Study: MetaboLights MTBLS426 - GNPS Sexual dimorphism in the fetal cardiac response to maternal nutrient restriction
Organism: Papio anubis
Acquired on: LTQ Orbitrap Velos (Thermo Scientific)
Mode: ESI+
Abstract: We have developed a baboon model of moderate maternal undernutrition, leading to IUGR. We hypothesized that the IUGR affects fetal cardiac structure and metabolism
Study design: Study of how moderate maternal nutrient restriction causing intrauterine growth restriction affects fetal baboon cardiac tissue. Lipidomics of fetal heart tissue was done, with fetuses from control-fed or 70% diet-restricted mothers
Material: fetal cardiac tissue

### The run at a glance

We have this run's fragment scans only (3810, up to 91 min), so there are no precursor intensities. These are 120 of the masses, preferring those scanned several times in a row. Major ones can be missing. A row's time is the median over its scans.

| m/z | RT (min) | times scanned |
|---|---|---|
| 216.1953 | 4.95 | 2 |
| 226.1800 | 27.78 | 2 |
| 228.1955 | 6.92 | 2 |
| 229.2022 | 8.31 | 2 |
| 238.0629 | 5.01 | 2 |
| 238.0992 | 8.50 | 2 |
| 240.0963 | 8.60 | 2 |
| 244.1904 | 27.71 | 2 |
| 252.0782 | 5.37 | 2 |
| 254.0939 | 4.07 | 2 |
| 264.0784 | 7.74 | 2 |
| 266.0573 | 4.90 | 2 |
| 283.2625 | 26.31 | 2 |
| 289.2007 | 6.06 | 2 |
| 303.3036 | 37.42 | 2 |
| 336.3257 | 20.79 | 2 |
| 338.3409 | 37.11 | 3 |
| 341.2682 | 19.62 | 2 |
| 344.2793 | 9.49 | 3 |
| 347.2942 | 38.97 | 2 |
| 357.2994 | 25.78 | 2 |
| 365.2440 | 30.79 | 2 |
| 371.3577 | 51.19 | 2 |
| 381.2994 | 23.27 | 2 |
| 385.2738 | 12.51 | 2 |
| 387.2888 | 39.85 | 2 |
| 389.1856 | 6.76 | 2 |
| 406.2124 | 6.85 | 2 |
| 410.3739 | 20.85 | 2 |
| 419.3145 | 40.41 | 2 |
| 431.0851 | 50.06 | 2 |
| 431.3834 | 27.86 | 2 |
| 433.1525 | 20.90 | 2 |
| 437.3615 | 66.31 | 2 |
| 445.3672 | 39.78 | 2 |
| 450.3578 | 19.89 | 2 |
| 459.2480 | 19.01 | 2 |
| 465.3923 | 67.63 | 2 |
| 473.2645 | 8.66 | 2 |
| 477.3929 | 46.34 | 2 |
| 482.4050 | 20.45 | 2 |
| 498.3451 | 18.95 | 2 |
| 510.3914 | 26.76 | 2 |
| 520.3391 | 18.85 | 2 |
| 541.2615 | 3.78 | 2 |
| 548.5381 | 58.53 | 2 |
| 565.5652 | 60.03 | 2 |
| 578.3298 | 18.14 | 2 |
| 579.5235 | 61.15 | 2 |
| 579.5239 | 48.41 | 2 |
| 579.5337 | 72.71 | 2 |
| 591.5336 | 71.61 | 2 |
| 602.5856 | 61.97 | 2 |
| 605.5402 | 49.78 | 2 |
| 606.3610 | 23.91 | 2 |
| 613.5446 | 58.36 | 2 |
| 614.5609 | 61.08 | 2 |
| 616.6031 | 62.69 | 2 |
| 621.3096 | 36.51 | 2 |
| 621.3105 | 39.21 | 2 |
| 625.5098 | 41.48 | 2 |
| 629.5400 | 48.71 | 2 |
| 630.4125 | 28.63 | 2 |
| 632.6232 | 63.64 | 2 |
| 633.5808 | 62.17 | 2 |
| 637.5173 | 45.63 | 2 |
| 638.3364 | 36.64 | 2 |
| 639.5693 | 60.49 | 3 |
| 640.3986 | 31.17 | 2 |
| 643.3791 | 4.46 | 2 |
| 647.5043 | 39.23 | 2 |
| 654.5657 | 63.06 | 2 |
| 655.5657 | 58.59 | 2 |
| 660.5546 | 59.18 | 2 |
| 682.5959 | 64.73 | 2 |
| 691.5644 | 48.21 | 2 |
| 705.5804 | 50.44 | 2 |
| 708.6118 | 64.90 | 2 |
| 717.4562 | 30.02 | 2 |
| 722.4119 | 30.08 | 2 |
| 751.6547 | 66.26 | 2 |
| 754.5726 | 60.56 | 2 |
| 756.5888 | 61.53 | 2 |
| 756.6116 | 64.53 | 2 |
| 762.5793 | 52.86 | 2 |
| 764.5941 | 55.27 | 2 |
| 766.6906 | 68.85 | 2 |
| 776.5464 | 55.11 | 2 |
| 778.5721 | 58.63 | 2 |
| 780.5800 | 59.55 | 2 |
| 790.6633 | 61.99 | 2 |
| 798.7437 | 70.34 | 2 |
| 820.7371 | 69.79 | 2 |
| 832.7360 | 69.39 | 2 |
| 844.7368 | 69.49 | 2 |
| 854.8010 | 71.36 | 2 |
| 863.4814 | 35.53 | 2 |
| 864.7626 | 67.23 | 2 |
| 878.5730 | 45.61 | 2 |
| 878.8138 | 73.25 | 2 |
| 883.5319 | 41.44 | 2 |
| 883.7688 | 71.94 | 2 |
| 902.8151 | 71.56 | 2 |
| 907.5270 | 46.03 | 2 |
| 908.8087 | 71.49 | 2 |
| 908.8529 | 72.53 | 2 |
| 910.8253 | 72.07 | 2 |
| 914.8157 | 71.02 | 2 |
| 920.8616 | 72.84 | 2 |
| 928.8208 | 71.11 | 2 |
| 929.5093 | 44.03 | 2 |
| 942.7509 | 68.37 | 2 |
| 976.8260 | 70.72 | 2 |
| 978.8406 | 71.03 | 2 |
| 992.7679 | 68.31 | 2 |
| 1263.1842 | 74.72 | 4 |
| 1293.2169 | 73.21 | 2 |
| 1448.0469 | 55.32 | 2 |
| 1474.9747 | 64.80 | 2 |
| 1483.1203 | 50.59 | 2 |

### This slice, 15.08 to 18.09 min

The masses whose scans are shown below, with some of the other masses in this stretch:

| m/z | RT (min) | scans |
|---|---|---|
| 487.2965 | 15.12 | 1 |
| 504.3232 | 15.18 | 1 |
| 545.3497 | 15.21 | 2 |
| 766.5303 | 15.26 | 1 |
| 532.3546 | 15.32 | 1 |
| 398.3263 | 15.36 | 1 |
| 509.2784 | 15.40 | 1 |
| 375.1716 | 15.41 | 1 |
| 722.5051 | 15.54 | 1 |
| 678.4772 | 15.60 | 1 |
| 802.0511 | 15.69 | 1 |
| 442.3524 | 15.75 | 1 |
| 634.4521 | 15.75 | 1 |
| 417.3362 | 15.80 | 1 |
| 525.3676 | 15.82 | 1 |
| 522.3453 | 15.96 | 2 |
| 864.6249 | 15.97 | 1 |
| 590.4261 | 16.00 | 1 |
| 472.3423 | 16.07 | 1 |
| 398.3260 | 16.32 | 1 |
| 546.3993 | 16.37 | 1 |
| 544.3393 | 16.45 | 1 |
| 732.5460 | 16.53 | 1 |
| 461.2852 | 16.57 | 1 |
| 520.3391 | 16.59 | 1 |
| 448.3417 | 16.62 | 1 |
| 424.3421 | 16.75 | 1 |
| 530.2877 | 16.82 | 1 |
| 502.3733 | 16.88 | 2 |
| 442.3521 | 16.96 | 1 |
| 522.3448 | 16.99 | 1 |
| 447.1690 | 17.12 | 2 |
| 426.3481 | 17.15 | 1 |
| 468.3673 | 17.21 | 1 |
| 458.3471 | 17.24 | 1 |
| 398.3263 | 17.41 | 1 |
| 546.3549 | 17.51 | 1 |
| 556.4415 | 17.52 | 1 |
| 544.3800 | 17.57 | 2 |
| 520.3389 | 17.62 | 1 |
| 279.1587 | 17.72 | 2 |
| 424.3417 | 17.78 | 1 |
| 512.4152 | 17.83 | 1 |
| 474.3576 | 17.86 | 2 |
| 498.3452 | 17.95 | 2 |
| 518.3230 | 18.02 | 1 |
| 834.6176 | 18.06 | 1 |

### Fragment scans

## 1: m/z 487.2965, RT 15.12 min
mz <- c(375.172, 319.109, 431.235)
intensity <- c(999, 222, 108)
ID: Likely formula C29H43O4P ([M+H]+, ion C29H44O4P+). (p = 0.94). Class: Organic phosphoric acids and derivatives.
Possible structures for C29H43O4P [M+H]+ (probability):
CC(C)(C)c1cc2c(c(C(C)(C)C)c1)OP(=O)(O)Oc1c(cc(C(C)(C)C)cc1C(C)(C)C)C2, p=0.33
CC(C)(C)c1ccc2c(C(C)(C)C)c1Cc1c(C(C)(C)C)ccc(c1C(C)(C)C)OP(=O)(O)O2, p=0.04
COP1(=O)Oc2c(cc(C(C)(C)C)cc2C(C)(C)C)-c2cc(C(C)(C)C)cc(C(C)(C)C)c2O1, p=0.04
CC(C)(C)c1cc2c(c(C(C)(C)C)c1)Cc1c(cc(C(C)(C)C)cc1C(C)(C)C)OP(=O)(O)O2, p=0.04
other, p=0.55
Peak formulas, by exact mass:
m/z 319.109 C17H20O4P+
m/z 375.172 C21H28O4P+
m/z 431.235 C25H36O4P+ (loss of C4H8)

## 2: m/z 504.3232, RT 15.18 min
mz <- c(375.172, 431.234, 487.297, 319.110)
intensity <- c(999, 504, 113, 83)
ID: Appears at about the same time as scan 1, and together they fit one molecule, C29H43O4P, as [M+H]+ there and [M+NH4]+ here. That would make the ion C29H47NO4P+.
Possible structures for C29H43O4P [M+NH4]+ (probability):
CC(C)(C)c1cc2c(c(C(C)(C)C)c1)OP(=O)(O)Oc1c(cc(C(C)(C)C)cc1C(C)(C)C)C2, p=0.29
other, p=0.71
Peak formulas, by exact mass:
m/z 319.110 C17H20O4P+
m/z 375.172 C21H28O4P+
m/z 431.234 C25H36O4P+ (loss of C4H11N)
m/z 487.297 C29H44O4P+ (loss of NH3)

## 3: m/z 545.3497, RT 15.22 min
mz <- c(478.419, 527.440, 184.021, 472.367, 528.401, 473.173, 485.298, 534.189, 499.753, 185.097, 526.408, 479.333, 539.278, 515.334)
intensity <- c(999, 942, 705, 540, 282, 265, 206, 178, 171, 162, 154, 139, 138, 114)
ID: Best ion formula, uncertain: C31H50N2O4P+. Another ion of the same compound would help confirm this. Much of the strong signal is not assigned to this ion.

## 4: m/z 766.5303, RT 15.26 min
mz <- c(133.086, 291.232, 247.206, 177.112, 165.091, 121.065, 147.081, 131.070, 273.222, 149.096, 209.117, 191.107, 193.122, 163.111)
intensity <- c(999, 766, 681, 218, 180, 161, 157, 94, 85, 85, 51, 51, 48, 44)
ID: [M+NH4]+ of C39H72O13; a weak lead is CCCCCCCCCc1ccc(OCCOCCOCCOCCOCCOCCOCCOCCOCCOCCOCCOCCO)cc1 or something close to it. (p = 0.53).
Possible structures for C39H72O13 [M+NH4]+ (probability):
CCCCCCCCCc1ccc(OCCOCCOCCOCCOCCOCCOCCOCCOCCOCCOCCOCCO)cc1, p=0.36
CCC(C)CCC(CC)c1ccc(OCCOCCOCCOCCOCCOCCOCCOCCOCCOCCOCCOCCO)cc1, p=0.04
CCCCCCC(C)(C)c1ccc(OCCOCCOCCOCCOCCOCCOCCOCCOCCOCCOCCOCCO)cc1, p=0.03
other, p=0.57
Peak formulas, by exact mass:
m/z 121.065 C8H9O+
m/z 131.070 C6H11O3+
m/z 133.086 C6H13O3+
m/z 147.081 C10H11O+
m/z 149.096 C10H13O+
m/z 163.111 C11H15O+
m/z 165.091 C10H13O2+
m/z 177.112 C8H17O4+
m/z 191.107 C12H15O2+
m/z 193.122 C12H17O2+
m/z 209.117 C12H17O3+
m/z 247.206 C17H27O+
m/z 273.222 C19H29O+
m/z 291.232 C19H31O2+

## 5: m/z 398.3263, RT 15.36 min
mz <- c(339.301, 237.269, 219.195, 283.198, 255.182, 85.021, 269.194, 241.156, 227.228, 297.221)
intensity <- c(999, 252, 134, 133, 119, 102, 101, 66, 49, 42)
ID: Best ion formula, uncertain: C23H44NO4+. This scan alone may not settle the call. Much of the strong signal is not assigned to this ion.

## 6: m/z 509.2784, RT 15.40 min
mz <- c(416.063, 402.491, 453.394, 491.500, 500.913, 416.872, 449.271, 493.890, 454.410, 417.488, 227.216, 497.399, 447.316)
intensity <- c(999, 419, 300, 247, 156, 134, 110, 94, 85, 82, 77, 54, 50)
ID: Best ion formula, uncertain: C29H43NaO4P+. Another ion of the same compound would help confirm this. Much of the strong signal is not assigned to this ion.

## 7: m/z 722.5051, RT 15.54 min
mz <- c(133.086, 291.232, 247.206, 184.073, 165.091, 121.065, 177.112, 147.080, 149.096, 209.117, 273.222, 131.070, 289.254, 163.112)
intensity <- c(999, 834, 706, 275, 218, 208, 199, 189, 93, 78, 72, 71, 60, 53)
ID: [M+NH4]+ of C37H68O12; a weak lead is CCCCCCCCCc1ccc(OCCOCCOCCOCCOCCOCCOCCOCCOCCOCCOCCO)cc1 or something close to it. (p = 0.53).
Possible structures for C37H68O12 [M+NH4]+ (probability):
CCCCCCCCCc1ccc(OCCOCCOCCOCCOCCOCCOCCOCCOCCOCCOCCO)cc1, p=0.39
CCCCCCC(C)(C)c1ccc(OCCOCCOCCOCCOCCOCCOCCOCCOCCOCCOCCO)cc1, p=0.05
CCC(C)CCC(CC)c1ccc(OCCOCCOCCOCCOCCOCCOCCOCCOCCOCCOCCO)cc1, p=0.05
CCCCCC(C)(CC)c1ccc(OCCOCCOCCOCCOCCOCCOCCOCCOCCOCCOCCO)cc1, p=0.04
other, p=0.47
Peak formulas, by exact mass:
m/z 121.065 C8H9O+
m/z 131.070 C6H11O3+
m/z 133.086 C6H13O3+
m/z 147.080 C10H11O+
m/z 149.096 C10H13O+
m/z 163.112 C11H15O+
m/z 165.091 C10H13O2+
m/z 177.112 C8H17O4+
m/z 209.117 C12H17O3+
m/z 247.206 C17H27O+
m/z 273.222 C19H29O+
m/z 289.254 C20H33O+
m/z 291.232 C19H31O2+

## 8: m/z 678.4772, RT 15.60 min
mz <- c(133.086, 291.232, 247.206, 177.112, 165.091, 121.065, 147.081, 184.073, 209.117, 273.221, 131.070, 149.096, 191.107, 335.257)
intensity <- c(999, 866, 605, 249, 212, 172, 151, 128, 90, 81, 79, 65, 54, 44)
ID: [M+NH4]+ of C35H64O11; a weak lead is CCCCCCCCCc1ccc(OCCOCCOCCOCCOCCOCCOCCOCCOCCOCCO)cc1 or something close to it. (p = 0.53).
Possible structures for C35H64O11 [M+NH4]+ (probability):
CCCCCCCCCc1ccc(OCCOCCOCCOCCOCCOCCOCCOCCOCCOCCO)cc1, p=0.31
CC(C)CC(C)CC(C)c1ccc(OCCOCCOCCOCCOCCOCCOCCOCCOCCOCCO)cc1, p=0.06
CCC(C)CCC(CC)c1ccc(OCCOCCOCCOCCOCCOCCOCCOCCOCCOCCO)cc1, p=0.06
CCCCCCC(C)(C)c1ccc(OCCOCCOCCOCCOCCOCCOCCOCCOCCOCCO)cc1, p=0.04
CC(C)CCCCCCc1ccc(OCCOCCOCCOCCOCCOCCOCCOCCOCCOCCO)cc1, p=0.03
other, p=0.50
Peak formulas, by exact mass:
m/z 121.065 C8H9O+
m/z 131.070 C6H11O3+
m/z 133.086 C6H13O3+
m/z 147.081 C10H11O+
m/z 149.096 C10H13O+
m/z 165.091 C10H13O2+
m/z 177.112 C8H17O4+
m/z 191.107 C12H15O2+
m/z 209.117 C12H17O3+
m/z 247.206 C17H27O+
m/z 273.221 C19H29O+
m/z 291.232 C19H31O2+
m/z 335.257 C21H35O3+

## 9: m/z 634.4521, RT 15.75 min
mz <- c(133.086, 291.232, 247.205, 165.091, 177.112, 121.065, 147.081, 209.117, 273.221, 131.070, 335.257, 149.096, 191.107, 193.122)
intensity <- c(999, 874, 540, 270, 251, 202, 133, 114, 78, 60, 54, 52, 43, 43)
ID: Nonoxynol-9, CCCCCCCCCc1ccc(OCCOCCOCCOCCOCCOCCOCCOCCOCCO)cc1 or a close isomer (C33H60O10, [M+NH4]+). (p = 0.97). Class: Phenol ethers.
Possible structures for C33H60O10 [M+NH4]+ (probability):
Nonoxynol-9, CCCCCCCCCc1ccc(OCCOCCOCCOCCOCCOCCOCCOCCOCCO)cc1, p=0.46
CCC(C)CCC(CC)c1ccc(OCCOCCOCCOCCOCCOCCOCCOCCOCCO)cc1, p=0.07
CCC(C)CC(C)(CC)c1ccc(OCCOCCOCCOCCOCCOCCOCCOCCOCCO)cc1, p=0.06
CCCCCCC(C)(C)c1ccc(OCCOCCOCCOCCOCCOCCOCCOCCOCCO)cc1, p=0.05
other, p=0.36
Peak formulas, by exact mass:
m/z 121.065 C8H9O+
m/z 131.070 C6H11O3+
m/z 133.086 C6H13O3+
m/z 147.081 C10H11O+
m/z 149.096 C10H13O+
m/z 165.091 C10H13O2+
m/z 177.112 C8H17O4+
m/z 191.107 C12H15O2+
m/z 193.122 C12H17O2+
m/z 209.117 C12H17O3+
m/z 247.205 C17H27O+
m/z 273.221 C19H29O+
m/z 291.232 C19H31O2+
m/z 335.257 C21H35O3+

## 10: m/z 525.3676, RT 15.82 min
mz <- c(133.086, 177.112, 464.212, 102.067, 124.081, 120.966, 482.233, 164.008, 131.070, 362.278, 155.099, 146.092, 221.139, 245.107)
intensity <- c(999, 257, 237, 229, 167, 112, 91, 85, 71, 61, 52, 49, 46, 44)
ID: Best ion formula, uncertain: C32H49N2O4+. (p = 0.55).
Peak formulas, by exact mass:
m/z 131.070 C6H11O3+
m/z 245.107 C17H13N2+

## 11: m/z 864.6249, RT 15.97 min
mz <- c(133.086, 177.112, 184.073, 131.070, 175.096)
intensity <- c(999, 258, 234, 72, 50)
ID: Likely formula C42H86O16 ([M+NH4]+, ion C42H90NO16+). (p = 0.81).
Possible structures for C42H86O16 [M+NH4]+ (probability):
CCCCCCCCCCCCOCCOCCOCCOCCOCCOCCOCCOCCOCCOCCOCCOCCOCCOCCOCCO, p=0.45
other, p=0.55
Peak formulas, by exact mass:
m/z 131.070 C6H11O3+
m/z 133.086 C6H13O3+
m/z 175.096 C8H15O4+
m/z 177.112 C8H17O4+

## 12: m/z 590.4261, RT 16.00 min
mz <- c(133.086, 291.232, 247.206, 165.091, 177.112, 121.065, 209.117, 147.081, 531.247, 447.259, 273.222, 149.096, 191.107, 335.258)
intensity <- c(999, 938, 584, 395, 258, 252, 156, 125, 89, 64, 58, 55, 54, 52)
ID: [M+NH4]+ of C31H56O9; a weak lead is CCCCCCCCCc1ccc(OCCOCCOCCOCCOCCOCCOCCOCCO)cc1 or something close to it. (p = 0.52). Class: Phenol ethers.
Possible structures for C31H56O9 [M+NH4]+ (probability):
CCCCCCCCCc1ccc(OCCOCCOCCOCCOCCOCCOCCOCCO)cc1, p=0.40
CCCCCCC(C)(C)c1ccc(OCCOCCOCCOCCOCCOCCOCCOCCO)cc1, p=0.08
CCCCC(CCCC)c1ccc(OCCOCCOCCOCCOCCOCCOCCOCCO)cc1, p=0.04
CCC(C)CCC(CC)c1ccc(OCCOCCOCCOCCOCCOCCOCCOCCO)cc1, p=0.04
other, p=0.44
Peak formulas, by exact mass:
m/z 121.065 C8H9O+
m/z 147.081 C10H11O+
m/z 149.096 C10H13O+
m/z 165.091 C10H13O2+
m/z 191.107 C12H15O2+
m/z 209.117 C12H17O3+
m/z 247.206 C17H27O+
m/z 273.222 C19H29O+
m/z 291.232 C19H31O2+
m/z 447.259 C22H39O9+

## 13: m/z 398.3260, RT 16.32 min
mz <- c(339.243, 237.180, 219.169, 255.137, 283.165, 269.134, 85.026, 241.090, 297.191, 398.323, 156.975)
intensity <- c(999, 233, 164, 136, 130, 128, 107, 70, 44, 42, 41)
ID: Best ion formula, uncertain: C23H44NO4+.

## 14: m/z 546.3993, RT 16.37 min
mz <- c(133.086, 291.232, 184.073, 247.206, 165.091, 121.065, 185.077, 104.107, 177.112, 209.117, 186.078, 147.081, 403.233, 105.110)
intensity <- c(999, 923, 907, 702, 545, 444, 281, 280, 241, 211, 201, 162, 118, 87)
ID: By mass alone: 133.086 C6H13O3+, 121.065 C8H9O+, 104.107 C5H14NO+.

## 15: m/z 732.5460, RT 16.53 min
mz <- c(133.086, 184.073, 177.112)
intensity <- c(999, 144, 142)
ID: [M+NH4]+ of C36H74O13; a weak lead is CCCCCCCCCCCCOCCOCCOCCOCCOCCOCCOCCOCCOCCOCCOCCOCCO or something close to it. (p = 0.56). Class: Organooxygen compounds.
Peak formulas, by exact mass:
m/z 133.086 C6H13O3+
m/z 177.112 C8H17O4+

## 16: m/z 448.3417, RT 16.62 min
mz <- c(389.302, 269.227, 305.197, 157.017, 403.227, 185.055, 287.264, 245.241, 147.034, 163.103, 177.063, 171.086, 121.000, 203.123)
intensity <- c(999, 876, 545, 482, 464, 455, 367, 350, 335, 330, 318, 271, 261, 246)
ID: Best ion formula, uncertain: C27H46NO4+. Much of the strong signal is not assigned to this ion.

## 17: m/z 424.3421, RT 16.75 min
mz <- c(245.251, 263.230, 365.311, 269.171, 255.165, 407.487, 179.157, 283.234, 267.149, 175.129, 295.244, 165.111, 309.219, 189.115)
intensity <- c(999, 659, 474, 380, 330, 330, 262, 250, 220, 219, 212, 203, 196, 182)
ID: Unknown.

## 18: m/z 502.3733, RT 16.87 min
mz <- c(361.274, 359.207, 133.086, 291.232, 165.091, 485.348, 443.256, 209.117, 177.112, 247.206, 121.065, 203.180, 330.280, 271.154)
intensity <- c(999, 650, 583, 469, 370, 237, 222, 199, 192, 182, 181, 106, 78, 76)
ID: Ion formula C27H52NO7+; adduct and structure open. (p = 0.95).
Peak formulas, by exact mass:
m/z 121.065 C8H9O+
m/z 165.091 C10H13O2+
m/z 203.180 C15H23+
m/z 209.117 C12H17O3+
m/z 247.206 C17H27O+
m/z 271.154 C14H23O5+
m/z 359.207 C18H31O7+
m/z 485.348 C27H49O7+ (loss of NH3)

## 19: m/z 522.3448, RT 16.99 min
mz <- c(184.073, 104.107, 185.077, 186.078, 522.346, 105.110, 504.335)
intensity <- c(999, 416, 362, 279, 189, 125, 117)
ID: Precursor loses H2O to 504.335. By mass alone: 104.107 C5H14NO+.

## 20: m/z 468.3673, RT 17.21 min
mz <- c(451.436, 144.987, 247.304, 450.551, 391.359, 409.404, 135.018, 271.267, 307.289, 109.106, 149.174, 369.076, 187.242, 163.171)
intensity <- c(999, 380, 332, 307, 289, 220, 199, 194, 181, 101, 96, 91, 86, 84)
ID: No confident match or formula.

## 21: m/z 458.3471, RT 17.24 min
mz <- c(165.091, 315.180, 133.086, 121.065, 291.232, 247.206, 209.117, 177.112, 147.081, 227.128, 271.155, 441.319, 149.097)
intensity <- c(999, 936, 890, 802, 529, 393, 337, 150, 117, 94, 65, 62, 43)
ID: [M+NH4]+ of C25H44O6; a weak lead is CCCCCCC(C)(C)c1ccc(OCCOCCOCCOCCOCCO)cc1 or something close to it. (p = 0.52).
Possible structures for C25H44O6 [M+NH4]+ (probability):
CCCCCCC(C)(C)c1ccc(OCCOCCOCCOCCOCCO)cc1, p=0.43
CCCCCCCCCc1ccc(OCCOCCOCCOCCOCCO)cc1, p=0.11
CCCCCC(C)(CC)c1ccc(OCCOCCOCCOCCOCCO)cc1, p=0.04
CCC(C)CCC(CC)c1ccc(OCCOCCOCCOCCOCCO)cc1, p=0.04
other, p=0.38
Peak formulas, by exact mass:
m/z 121.065 C8H9O+
m/z 147.081 C10H11O+
m/z 149.097 C10H13O+
m/z 165.091 C10H13O2+
m/z 209.117 C12H17O3+
m/z 227.128 C12H19O4+
m/z 247.206 C17H27O+
m/z 271.155 C14H23O5+
m/z 315.180 C16H27O6+
m/z 441.319 C25H45O6+ (loss of NH3)

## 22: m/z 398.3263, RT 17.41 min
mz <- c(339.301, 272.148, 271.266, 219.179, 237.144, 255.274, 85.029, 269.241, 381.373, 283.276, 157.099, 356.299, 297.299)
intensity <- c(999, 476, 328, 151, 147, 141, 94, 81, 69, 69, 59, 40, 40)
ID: Best ion formula, uncertain: C23H44NO4+. Much of the strong signal is not assigned to this ion.

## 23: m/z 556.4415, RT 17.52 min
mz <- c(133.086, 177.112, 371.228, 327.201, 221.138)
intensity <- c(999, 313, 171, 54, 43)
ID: [M+NH4]+ of C28H58O9; a weak lead is Octaethylene glycol monododecyl ether, CCCCCCCCCCCCOCCOCCOCCOCCOCCOCCOCCOCCO or something close to it. (p = 0.68). Class: Organooxygen compounds.
Peak formulas, by exact mass:
m/z 133.086 C6H13O3+
m/z 177.112 C8H17O4+
m/z 221.138 C10H21O5+
m/z 327.201 C14H31O8+
m/z 371.228 C16H35O9+

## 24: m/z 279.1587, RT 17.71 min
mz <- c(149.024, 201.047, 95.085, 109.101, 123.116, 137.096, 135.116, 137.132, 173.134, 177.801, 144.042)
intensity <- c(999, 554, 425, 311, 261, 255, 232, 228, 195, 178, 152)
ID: Likely formula C16H22O4 ([M+H]+, ion C16H23O4+). (p = 0.95).
Peak formulas, by exact mass:
m/z 95.085 C7H11+
m/z 109.101 C8H13+
m/z 123.116 C9H15+
m/z 135.116 C10H15+
m/z 137.096 C9H13O+
m/z 137.132 C10H17+
m/z 149.024 C8H5O3+

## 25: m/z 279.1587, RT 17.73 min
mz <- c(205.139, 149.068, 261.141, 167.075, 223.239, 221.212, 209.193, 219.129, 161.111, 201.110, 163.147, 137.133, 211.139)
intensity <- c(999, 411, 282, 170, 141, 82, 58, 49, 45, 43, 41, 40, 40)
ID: Ion formula C16H23O4+; adduct and structure open. This scan alone may not settle the call. Much of the strong signal is not assigned to this ion.

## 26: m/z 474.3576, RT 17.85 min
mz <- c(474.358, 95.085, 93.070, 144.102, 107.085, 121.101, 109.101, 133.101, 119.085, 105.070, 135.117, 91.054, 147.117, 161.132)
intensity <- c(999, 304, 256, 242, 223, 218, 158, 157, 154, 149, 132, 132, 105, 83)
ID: Ion formula C29H48NO4+; adduct and structure open. (p = 0.96).
Peak formulas, by exact mass:
m/z 91.054 C7H7+
m/z 93.070 C7H9+
m/z 95.085 C7H11+
m/z 105.070 C8H9+
m/z 107.085 C8H11+
m/z 109.101 C8H13+
m/z 119.085 C9H11+
m/z 121.101 C9H13+
m/z 133.101 C10H13+
m/z 135.117 C10H15+
m/z 144.102 C7H14NO2+
m/z 147.117 C11H15+
m/z 161.132 C12H17+
m/z 474.358 C29H48NO4+ (precursor)

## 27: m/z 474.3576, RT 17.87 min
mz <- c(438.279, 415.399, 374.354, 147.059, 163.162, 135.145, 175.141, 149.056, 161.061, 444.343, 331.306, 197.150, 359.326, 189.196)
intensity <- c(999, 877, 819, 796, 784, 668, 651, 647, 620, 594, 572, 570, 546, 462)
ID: Best ion formula, uncertain: C29H48NO4+. Much of the strong signal is not assigned to this ion.

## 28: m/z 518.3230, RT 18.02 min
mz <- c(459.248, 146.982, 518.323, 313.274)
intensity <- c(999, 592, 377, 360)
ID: A weak lead: LPC 16:0, C24H50NO7P, [M+Na]+. (p = 0.64).
Peak formulas, by exact mass:
m/z 146.982 C2H5NaO4P+
m/z 313.274 C19H37O3+
m/z 459.248 C21H41NaO7P+ (loss of C3H9N)
m/z 518.323 C24H50NNaO7P+ (precursor)

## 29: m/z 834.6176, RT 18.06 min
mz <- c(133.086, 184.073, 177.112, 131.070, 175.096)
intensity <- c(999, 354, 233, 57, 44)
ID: By mass alone: 133.086 C6H13O3+, 131.070 C6H11O3+.

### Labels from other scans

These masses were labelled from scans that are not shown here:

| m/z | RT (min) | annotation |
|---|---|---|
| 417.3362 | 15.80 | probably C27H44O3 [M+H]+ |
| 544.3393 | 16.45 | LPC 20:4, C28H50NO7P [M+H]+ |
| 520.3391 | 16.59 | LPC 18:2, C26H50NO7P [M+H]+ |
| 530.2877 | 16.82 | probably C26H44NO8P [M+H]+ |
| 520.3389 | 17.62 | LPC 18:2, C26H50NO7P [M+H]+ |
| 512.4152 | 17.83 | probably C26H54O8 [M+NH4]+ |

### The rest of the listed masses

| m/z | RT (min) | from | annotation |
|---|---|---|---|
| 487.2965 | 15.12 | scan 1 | probably C29H43O4P [M+H]+ |
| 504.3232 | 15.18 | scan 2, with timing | probably [M+NH4]+ of the molecule that gives 487.2965 (C29H43O4P) |
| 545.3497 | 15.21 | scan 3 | tentatively C31H50N2O4P+ (the spectrum may be mixed) |
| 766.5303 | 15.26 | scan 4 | tentatively CCCCCCCCCc1ccc(OCCOCCOCCOCCOCCOCCOCCOCCOCCOCCOCCOCCO)cc1 or an isomer, C39H72O13 [M+NH4]+, usually a lab contaminant |
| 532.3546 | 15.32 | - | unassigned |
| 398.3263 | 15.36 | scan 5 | tentatively C23H44NO4+ (the spectrum may be mixed) |
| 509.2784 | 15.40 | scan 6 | tentatively C29H43NaO4P+ (the spectrum may be mixed) |
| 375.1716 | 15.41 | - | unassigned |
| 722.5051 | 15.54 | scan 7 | tentatively CCCCCCCCCc1ccc(OCCOCCOCCOCCOCCOCCOCCOCCOCCOCCOCCO)cc1 or an isomer, C37H68O12 [M+NH4]+, usually a lab contaminant |
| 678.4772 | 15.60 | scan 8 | tentatively CCCCCCCCCc1ccc(OCCOCCOCCOCCOCCOCCOCCOCCOCCOCCO)cc1 or an isomer, C35H64O11 [M+NH4]+, usually a lab contaminant |
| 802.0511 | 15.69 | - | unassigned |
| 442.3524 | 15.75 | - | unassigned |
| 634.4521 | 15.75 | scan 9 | Nonoxynol-9 or an isomer, C33H60O10 [M+NH4]+, usually a lab contaminant |
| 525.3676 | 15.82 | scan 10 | tentatively C32H49N2O4+ |
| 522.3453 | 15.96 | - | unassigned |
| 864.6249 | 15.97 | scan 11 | probably C42H86O16 [M+NH4]+ |
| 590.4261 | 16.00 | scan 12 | tentatively CCCCCCCCCc1ccc(OCCOCCOCCOCCOCCOCCOCCOCCO)cc1 or an isomer, C31H56O9 [M+NH4]+, usually a lab contaminant |
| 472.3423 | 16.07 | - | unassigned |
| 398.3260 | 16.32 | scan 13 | tentatively C23H44NO4+ |
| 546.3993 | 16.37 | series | probably a PEG-type polymer or detergent, in a series 44.026 Da apart in neutral mass |
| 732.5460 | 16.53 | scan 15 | tentatively CCCCCCCCCCCCOCCOCCOCCOCCOCCOCCOCCOCCOCCOCCOCCOCCO or an isomer, C36H74O13 [M+NH4]+, usually a lab contaminant |
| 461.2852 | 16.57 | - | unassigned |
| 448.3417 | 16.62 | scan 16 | tentatively C27H46NO4+ (the spectrum may be mixed) |
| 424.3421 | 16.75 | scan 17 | unassigned |
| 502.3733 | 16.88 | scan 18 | C27H52NO7+, in a PEG-type series, so probably a contaminant |
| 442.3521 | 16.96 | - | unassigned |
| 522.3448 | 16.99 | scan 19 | unassigned |
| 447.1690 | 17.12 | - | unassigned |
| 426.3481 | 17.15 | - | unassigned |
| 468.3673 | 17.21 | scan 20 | unassigned |
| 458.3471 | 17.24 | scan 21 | tentatively CCCCCCC(C)(C)c1ccc(OCCOCCOCCOCCOCCO)cc1 or an isomer, C25H44O6 [M+NH4]+, usually a lab contaminant |
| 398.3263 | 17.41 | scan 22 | tentatively C23H44NO4+ (the spectrum may be mixed) |
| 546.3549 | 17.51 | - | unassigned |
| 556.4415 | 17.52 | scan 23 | tentatively Octaethylene glycol monododecyl ether or an isomer, C28H58O9 [M+NH4]+, usually a lab contaminant |
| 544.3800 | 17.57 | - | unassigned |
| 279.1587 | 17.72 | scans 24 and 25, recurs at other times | probably C16H22O4 [M+H]+ (perhaps background, or a peak's tail) |
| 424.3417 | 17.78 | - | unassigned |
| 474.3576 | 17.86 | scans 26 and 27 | C29H48NO4+ |
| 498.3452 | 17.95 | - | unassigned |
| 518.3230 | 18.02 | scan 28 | tentatively LPC 16:0, C24H50NO7P [M+Na]+ |
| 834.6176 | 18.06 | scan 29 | unassigned |

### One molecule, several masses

- At 15.12 min, 2 masses probably come from one molecule, C29H43O4P: 487.2965 [M+H]+ and 504.3232 [M+NH4]+.